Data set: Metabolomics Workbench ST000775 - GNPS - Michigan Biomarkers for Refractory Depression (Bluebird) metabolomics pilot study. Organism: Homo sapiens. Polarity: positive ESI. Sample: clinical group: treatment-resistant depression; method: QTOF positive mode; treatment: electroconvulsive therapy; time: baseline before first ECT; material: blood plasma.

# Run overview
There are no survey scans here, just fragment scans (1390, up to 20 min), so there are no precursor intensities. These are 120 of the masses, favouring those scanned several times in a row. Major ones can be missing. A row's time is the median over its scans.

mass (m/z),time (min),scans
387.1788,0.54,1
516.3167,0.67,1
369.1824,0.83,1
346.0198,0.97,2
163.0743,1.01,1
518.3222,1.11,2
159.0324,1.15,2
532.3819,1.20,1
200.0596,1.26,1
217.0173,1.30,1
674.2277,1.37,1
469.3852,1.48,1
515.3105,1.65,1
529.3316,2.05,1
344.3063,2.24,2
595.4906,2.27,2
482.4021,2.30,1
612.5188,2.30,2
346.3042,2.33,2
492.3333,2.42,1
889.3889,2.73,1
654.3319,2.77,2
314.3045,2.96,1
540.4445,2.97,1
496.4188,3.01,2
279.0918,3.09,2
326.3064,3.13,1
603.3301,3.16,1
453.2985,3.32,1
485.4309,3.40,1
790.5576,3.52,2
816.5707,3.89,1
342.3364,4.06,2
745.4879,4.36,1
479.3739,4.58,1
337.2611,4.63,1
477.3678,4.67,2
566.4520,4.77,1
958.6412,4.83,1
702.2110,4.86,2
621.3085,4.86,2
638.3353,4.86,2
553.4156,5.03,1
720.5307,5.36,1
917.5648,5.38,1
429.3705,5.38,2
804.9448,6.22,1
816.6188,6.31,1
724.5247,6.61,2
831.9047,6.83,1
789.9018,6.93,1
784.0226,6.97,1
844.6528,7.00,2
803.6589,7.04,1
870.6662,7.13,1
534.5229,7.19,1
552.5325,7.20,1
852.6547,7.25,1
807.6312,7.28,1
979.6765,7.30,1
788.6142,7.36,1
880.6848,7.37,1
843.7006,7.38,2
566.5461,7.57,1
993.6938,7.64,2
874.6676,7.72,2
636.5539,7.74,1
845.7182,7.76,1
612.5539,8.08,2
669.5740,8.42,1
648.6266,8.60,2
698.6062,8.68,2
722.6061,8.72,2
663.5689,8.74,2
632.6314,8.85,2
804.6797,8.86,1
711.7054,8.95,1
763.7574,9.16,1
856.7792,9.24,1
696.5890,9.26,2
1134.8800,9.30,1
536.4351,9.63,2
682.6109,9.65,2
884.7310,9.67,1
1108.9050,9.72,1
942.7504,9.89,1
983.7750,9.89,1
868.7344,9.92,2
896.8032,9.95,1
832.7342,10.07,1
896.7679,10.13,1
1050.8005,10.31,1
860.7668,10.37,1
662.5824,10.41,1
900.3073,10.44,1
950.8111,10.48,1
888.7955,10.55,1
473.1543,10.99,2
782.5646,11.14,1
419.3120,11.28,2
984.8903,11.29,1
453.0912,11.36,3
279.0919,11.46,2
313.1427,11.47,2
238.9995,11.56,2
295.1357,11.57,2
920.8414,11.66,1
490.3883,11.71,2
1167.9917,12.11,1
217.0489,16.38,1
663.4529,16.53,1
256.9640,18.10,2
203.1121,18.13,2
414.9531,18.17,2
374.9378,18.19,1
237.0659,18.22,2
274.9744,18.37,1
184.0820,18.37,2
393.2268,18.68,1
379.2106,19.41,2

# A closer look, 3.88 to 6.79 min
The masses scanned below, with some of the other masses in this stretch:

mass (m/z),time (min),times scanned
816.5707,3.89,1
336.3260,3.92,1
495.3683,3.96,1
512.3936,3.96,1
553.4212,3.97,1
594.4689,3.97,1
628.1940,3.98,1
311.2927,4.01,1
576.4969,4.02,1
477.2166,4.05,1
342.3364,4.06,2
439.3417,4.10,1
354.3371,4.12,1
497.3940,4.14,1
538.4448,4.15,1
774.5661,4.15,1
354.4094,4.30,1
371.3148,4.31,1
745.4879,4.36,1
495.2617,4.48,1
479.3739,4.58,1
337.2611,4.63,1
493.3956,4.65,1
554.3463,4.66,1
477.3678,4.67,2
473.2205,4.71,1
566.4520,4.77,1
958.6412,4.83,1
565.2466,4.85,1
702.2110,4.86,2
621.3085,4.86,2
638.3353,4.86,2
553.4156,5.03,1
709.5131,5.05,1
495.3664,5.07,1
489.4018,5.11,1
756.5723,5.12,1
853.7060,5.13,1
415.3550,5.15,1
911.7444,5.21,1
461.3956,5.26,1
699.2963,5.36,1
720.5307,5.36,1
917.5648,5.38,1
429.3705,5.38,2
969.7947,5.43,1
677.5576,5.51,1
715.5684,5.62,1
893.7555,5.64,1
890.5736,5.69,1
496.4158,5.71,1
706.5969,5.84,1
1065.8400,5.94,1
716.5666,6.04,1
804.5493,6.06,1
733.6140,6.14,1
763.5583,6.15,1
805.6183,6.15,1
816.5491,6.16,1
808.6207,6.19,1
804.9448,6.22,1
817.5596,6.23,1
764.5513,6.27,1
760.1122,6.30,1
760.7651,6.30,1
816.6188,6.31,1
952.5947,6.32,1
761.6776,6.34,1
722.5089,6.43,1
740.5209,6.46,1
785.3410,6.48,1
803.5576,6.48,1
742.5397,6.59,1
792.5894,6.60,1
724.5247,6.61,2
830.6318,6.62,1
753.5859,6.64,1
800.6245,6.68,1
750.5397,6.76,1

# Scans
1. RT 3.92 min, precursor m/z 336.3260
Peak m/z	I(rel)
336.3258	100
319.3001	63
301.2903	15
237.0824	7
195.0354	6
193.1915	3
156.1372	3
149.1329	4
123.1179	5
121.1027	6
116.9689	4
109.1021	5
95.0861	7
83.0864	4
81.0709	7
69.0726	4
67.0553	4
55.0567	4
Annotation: Best ion formula, uncertain: C22H42NO+.
Peak assignments:
336.3258 C22H42NO+ (precursor)
319.3001 C22H39O+ (loss of NH3)
301.2903 C22H37+ (loss of H2O + NH3)
149.1329 C11H17+
123.1179 C9H15+
109.1021 C8H13+
95.0861 C7H11+
83.0864 C6H11+
81.0709 C6H9+
67.0553 C5H7+

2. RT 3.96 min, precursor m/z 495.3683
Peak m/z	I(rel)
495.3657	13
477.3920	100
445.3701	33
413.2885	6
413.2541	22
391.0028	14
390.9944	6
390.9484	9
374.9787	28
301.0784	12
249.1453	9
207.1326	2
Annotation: Best ion formula, uncertain: C29H51O6+. Another ion of the same compound would help confirm this. Much of the strong signal is not assigned to this ion.

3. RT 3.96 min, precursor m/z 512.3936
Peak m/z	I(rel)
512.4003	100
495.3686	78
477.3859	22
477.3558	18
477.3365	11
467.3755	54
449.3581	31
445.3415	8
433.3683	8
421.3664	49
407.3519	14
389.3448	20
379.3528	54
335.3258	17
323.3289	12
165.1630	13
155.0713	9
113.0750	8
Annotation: Neutral losses: NH3 to 495.3686, CH3NO to 467.3755. Low-mass fragments fit 155.0713 C8H11O3+.

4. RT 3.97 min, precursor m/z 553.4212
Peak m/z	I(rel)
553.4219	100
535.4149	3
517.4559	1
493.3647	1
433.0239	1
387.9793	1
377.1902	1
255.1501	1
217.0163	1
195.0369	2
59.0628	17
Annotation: Best ion formula, uncertain: C31H57N2O6+. Another ion of the same compound would help confirm this.

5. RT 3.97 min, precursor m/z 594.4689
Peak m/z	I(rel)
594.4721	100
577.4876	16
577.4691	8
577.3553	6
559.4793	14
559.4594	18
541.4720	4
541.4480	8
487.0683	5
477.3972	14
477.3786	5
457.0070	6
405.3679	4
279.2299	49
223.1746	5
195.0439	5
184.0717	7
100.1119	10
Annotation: Low-mass fragments fit 100.1119 C6H14N+.

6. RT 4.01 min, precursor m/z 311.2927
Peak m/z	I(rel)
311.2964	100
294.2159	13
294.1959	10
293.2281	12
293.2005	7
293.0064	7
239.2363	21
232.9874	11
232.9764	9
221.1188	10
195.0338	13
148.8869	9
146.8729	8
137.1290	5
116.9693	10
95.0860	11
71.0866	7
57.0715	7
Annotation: Ion formula C20H39O2+; adduct and structure open.

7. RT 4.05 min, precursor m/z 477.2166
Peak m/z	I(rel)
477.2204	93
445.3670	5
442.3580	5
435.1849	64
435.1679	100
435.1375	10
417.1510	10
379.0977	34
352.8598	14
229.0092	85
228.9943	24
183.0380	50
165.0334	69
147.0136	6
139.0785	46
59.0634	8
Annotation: Best ion formula, uncertain: C22H39O7P2+. A better scan would help confirm this.

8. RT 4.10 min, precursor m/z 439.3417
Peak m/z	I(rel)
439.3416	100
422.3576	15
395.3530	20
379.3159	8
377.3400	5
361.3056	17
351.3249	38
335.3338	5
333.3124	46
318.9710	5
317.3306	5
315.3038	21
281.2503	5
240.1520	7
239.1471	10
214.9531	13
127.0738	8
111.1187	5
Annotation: Neutral losses: CO2 to 395.3530.

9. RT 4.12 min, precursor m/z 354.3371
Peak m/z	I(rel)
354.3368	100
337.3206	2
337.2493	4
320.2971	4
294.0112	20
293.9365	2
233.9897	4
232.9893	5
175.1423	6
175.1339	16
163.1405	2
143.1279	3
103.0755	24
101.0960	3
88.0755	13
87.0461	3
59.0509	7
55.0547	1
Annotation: Low-mass fragments fit 88.0755 C4H10NO+, 55.0547 C4H7+.

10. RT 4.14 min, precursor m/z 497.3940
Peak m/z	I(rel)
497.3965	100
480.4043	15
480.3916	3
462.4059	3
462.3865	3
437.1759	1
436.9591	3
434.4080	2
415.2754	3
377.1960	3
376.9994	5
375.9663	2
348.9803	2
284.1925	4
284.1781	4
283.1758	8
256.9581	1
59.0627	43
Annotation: Ion formula C28H53N2O5+; adduct and structure open. Another ion of the same compound would help confirm this.

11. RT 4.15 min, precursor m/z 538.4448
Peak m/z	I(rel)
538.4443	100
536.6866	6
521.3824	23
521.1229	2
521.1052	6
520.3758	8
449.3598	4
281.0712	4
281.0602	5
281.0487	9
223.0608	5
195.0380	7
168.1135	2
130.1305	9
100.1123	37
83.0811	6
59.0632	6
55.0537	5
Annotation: Low-mass fragments fit 100.1123 C6H14N+, 55.0537 C4H7+.

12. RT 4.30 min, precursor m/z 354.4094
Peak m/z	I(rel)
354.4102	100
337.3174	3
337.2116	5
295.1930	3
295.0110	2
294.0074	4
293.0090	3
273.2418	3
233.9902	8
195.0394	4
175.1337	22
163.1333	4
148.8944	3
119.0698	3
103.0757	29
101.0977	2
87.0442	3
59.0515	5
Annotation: Low-mass fragments fit 119.0698 C5H11O3+, 87.0442 C4H7O2+.

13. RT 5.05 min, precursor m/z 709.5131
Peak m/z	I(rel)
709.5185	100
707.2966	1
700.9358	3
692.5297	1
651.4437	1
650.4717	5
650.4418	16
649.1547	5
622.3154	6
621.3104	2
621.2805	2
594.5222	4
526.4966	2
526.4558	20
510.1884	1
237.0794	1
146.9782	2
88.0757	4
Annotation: Neutral losses: C3H9N to 650.4418. Low-mass fragments fit 88.0757 C4H10NO+.

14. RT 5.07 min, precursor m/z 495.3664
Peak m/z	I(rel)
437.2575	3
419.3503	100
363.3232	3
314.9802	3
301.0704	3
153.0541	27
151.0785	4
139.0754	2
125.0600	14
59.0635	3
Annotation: Tentative formulas, best first: C29H51O6+, score 0.70. If right, neutral C29H50O6, [M+H]+. If C29H51O6+: peaks explained: 419.3503 C27H47O3+, 153.0541 C8H9O3+, 125.0600 C7H9O2+.

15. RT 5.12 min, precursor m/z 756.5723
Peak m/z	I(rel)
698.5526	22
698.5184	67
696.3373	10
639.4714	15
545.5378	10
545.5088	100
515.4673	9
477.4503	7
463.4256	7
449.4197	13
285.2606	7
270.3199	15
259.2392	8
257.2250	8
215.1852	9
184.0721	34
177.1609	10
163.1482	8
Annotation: Low-mass fragments fit 163.1482 C12H19+.

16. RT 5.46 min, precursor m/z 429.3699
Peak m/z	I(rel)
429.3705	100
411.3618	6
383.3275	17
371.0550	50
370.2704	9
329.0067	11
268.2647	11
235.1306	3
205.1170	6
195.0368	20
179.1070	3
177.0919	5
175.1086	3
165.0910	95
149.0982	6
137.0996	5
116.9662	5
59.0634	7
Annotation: Best ion formula, uncertain: C29H49O2+. A better scan would help confirm this.

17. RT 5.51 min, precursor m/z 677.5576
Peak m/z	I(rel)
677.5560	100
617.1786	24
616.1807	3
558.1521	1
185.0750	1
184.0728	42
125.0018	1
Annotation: SM 32:0;O2, C37H77N2O6P, [M+H]+; sphingomyelin by its class-specific fragments. Sum composition; the individual chains are not resolved.
Peak assignments:
677.5560 C37H78N2O6P+ (precursor)
184.0728 C5H15NO4P+

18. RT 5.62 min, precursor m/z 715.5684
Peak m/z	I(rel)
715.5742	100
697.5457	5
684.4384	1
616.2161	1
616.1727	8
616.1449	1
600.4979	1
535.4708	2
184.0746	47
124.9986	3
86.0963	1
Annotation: Fragments are those of a sphingomyelin. Mass fits SM 35:2;O2, C40H79N2O6P, as [M+H]+.
Peak assignments:
715.5742 C40H80N2O6P+ (precursor)
697.5457 C40H76NO6P+•
184.0746 C5H15NO4P+
124.9986 C4HN2O3+

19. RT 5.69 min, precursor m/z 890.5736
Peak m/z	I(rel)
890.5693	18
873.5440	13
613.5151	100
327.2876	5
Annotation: Fragments are those of a phosphatidylinositol. Mass fits PI 37:4, C46H81O13P, as [M+NH4]+. Sum composition; the individual chains are not resolved.

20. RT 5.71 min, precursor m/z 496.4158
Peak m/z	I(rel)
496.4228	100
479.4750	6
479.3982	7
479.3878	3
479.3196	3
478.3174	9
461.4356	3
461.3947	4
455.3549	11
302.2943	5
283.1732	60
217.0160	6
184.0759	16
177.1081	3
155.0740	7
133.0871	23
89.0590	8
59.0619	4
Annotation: Low-mass fragments fit 133.0871 C6H13O3+, 89.0590 C4H9O2+. Possible markers: 133.0871 (polyethylene glycol unit).

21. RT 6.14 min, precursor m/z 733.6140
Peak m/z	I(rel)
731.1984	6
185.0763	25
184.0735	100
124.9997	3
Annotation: Tentative formulas, best first: C41H86N2O6P+, score 0.12.

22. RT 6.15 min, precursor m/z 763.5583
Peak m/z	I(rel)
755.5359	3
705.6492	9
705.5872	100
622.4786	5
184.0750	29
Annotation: Best ion formula, uncertain: C40H80N2O9P+. Much of the strong signal is not assigned to this ion.

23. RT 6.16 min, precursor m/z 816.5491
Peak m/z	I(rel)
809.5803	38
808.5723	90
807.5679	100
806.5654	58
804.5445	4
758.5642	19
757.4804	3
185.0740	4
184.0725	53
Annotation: Best ion formula, uncertain: C45H80NNaO8P+. This spectrum alone may not be enough to confirm it. Much of the strong signal is not assigned to this ion.

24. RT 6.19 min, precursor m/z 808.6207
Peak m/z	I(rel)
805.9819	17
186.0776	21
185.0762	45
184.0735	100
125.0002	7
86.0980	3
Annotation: Formula only (level 4): ion C47H87NO7P+; adduct uncertain.
Peak assignments:
184.0735 C5H15NO4P+
125.0002 C2H6O4P+

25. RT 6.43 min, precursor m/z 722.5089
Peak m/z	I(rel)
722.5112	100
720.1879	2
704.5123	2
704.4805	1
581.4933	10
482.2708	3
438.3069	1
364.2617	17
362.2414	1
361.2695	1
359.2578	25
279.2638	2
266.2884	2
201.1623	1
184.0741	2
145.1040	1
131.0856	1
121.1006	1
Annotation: Ion formula C41H73NO7P+; adduct and structure open. Class: Glycerophospholipids.
Peak assignments:
722.5112 C41H73NO7P+ (precursor)
581.4933 C39H65O3+
482.2708 C25H41NO6P+
359.2578 C23H35O3+
184.0741 C5H15NO4P+

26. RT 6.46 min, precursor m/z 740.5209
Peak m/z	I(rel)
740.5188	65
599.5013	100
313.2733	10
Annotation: Ion formula C41H75NO8P+; adduct and structure open. Class: Glycerophospholipids.
Peak assignments:
740.5188 C41H75NO8P+ (precursor)
599.5013 C39H67O4+
313.2733 C19H37O3+

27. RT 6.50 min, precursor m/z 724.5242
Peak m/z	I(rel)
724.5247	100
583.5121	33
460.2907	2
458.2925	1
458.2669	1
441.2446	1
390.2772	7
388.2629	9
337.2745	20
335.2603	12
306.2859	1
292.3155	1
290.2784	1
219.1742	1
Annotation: Likely formula C41H74NO7P ([M+H]+, ion C41H75NO7P+). Class: Glycerophospholipids.
Peak assignments:
724.5247 C41H75NO7P+ (precursor)
583.5121 C39H67O3+
390.2772 C20H41NO4P+
337.2745 C21H37O3+
335.2603 C21H35O3+

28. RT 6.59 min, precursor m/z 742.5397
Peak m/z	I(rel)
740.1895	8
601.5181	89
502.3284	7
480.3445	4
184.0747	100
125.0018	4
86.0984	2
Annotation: Best ion formula, uncertain: C41H77NO8P+. Class: Glycerophospholipids.
Peak assignments:
601.5181 C39H69O4+
502.3284 C26H49NO6P+
480.3445 C24H51NO6P+
184.0747 C5H15NO4P+

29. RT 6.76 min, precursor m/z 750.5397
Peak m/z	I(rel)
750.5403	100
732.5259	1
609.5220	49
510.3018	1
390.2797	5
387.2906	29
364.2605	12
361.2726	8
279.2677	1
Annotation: Ion formula C43H77NO7P+; adduct and structure open. Class: Glycerophospholipids.
Peak assignments:
750.5403 C43H77NO7P+ (precursor)
387.2906 C25H39O3+
364.2605 C18H39NO4P+
361.2726 C23H37O3+

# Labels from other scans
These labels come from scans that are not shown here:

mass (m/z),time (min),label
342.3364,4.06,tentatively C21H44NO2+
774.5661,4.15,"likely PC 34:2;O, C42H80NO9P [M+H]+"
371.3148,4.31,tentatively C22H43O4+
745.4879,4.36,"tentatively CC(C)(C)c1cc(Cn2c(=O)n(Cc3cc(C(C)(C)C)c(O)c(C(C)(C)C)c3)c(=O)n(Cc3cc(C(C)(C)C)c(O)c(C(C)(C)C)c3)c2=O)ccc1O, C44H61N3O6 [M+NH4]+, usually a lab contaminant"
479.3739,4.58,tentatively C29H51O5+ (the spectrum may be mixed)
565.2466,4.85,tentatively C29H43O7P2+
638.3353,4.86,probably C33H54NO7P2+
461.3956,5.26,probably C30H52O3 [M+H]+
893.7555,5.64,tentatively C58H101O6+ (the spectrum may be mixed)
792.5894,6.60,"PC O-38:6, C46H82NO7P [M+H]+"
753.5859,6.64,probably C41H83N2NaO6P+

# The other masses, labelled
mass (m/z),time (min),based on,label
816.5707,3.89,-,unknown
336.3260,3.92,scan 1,tentatively C22H42NO+
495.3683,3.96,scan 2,tentatively C29H51O6+ (the spectrum may be mixed)
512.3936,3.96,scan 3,unknown
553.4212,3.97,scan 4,tentatively C31H57N2O6+
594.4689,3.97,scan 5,unknown
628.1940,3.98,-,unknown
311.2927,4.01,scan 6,probably C20H39O2+
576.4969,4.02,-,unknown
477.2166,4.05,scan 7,tentatively C22H39O7P2+
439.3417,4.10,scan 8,unknown
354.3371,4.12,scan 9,unknown
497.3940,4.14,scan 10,probably C28H53N2O5+
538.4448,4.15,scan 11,unknown
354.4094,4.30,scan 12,unknown
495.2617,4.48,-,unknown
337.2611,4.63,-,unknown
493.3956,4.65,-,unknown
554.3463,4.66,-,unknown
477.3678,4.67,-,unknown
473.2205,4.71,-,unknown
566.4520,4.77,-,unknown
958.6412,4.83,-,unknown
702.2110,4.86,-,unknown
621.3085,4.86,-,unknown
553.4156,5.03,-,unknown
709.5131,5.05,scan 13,unknown
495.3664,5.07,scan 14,unknown
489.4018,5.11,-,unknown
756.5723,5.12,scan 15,unknown
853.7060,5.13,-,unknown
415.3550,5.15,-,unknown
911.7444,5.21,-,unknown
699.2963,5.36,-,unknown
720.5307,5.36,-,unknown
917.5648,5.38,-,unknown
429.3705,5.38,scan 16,tentatively C29H49O2+
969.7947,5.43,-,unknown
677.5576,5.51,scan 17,"SM 32:0;O2, C37H77N2O6P [M+H]+"
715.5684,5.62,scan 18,"SM 35:2;O2, C40H79N2O6P [M+H]+"
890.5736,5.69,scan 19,"PI 37:4, C46H81O13P [M+NH4]+"
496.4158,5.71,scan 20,unknown
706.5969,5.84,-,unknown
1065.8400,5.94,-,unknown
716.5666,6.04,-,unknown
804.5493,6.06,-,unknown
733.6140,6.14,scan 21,unknown
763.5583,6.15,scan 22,tentatively C40H80N2O9P+ (the spectrum may be mixed)
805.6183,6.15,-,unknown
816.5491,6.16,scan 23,tentatively C45H80NNaO8P+ (the spectrum may be mixed)
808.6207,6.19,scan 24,C47H87NO7P+
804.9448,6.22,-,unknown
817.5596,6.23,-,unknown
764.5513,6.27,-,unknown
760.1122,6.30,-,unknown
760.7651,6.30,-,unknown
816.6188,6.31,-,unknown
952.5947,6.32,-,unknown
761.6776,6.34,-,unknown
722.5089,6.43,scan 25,C41H73NO7P+
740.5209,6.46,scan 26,C41H75NO8P+
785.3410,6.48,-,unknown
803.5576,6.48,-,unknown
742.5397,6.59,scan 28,tentatively C41H77NO8P+
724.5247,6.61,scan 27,probably C41H74NO7P [M+H]+
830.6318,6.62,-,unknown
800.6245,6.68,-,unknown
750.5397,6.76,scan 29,C43H77NO7P+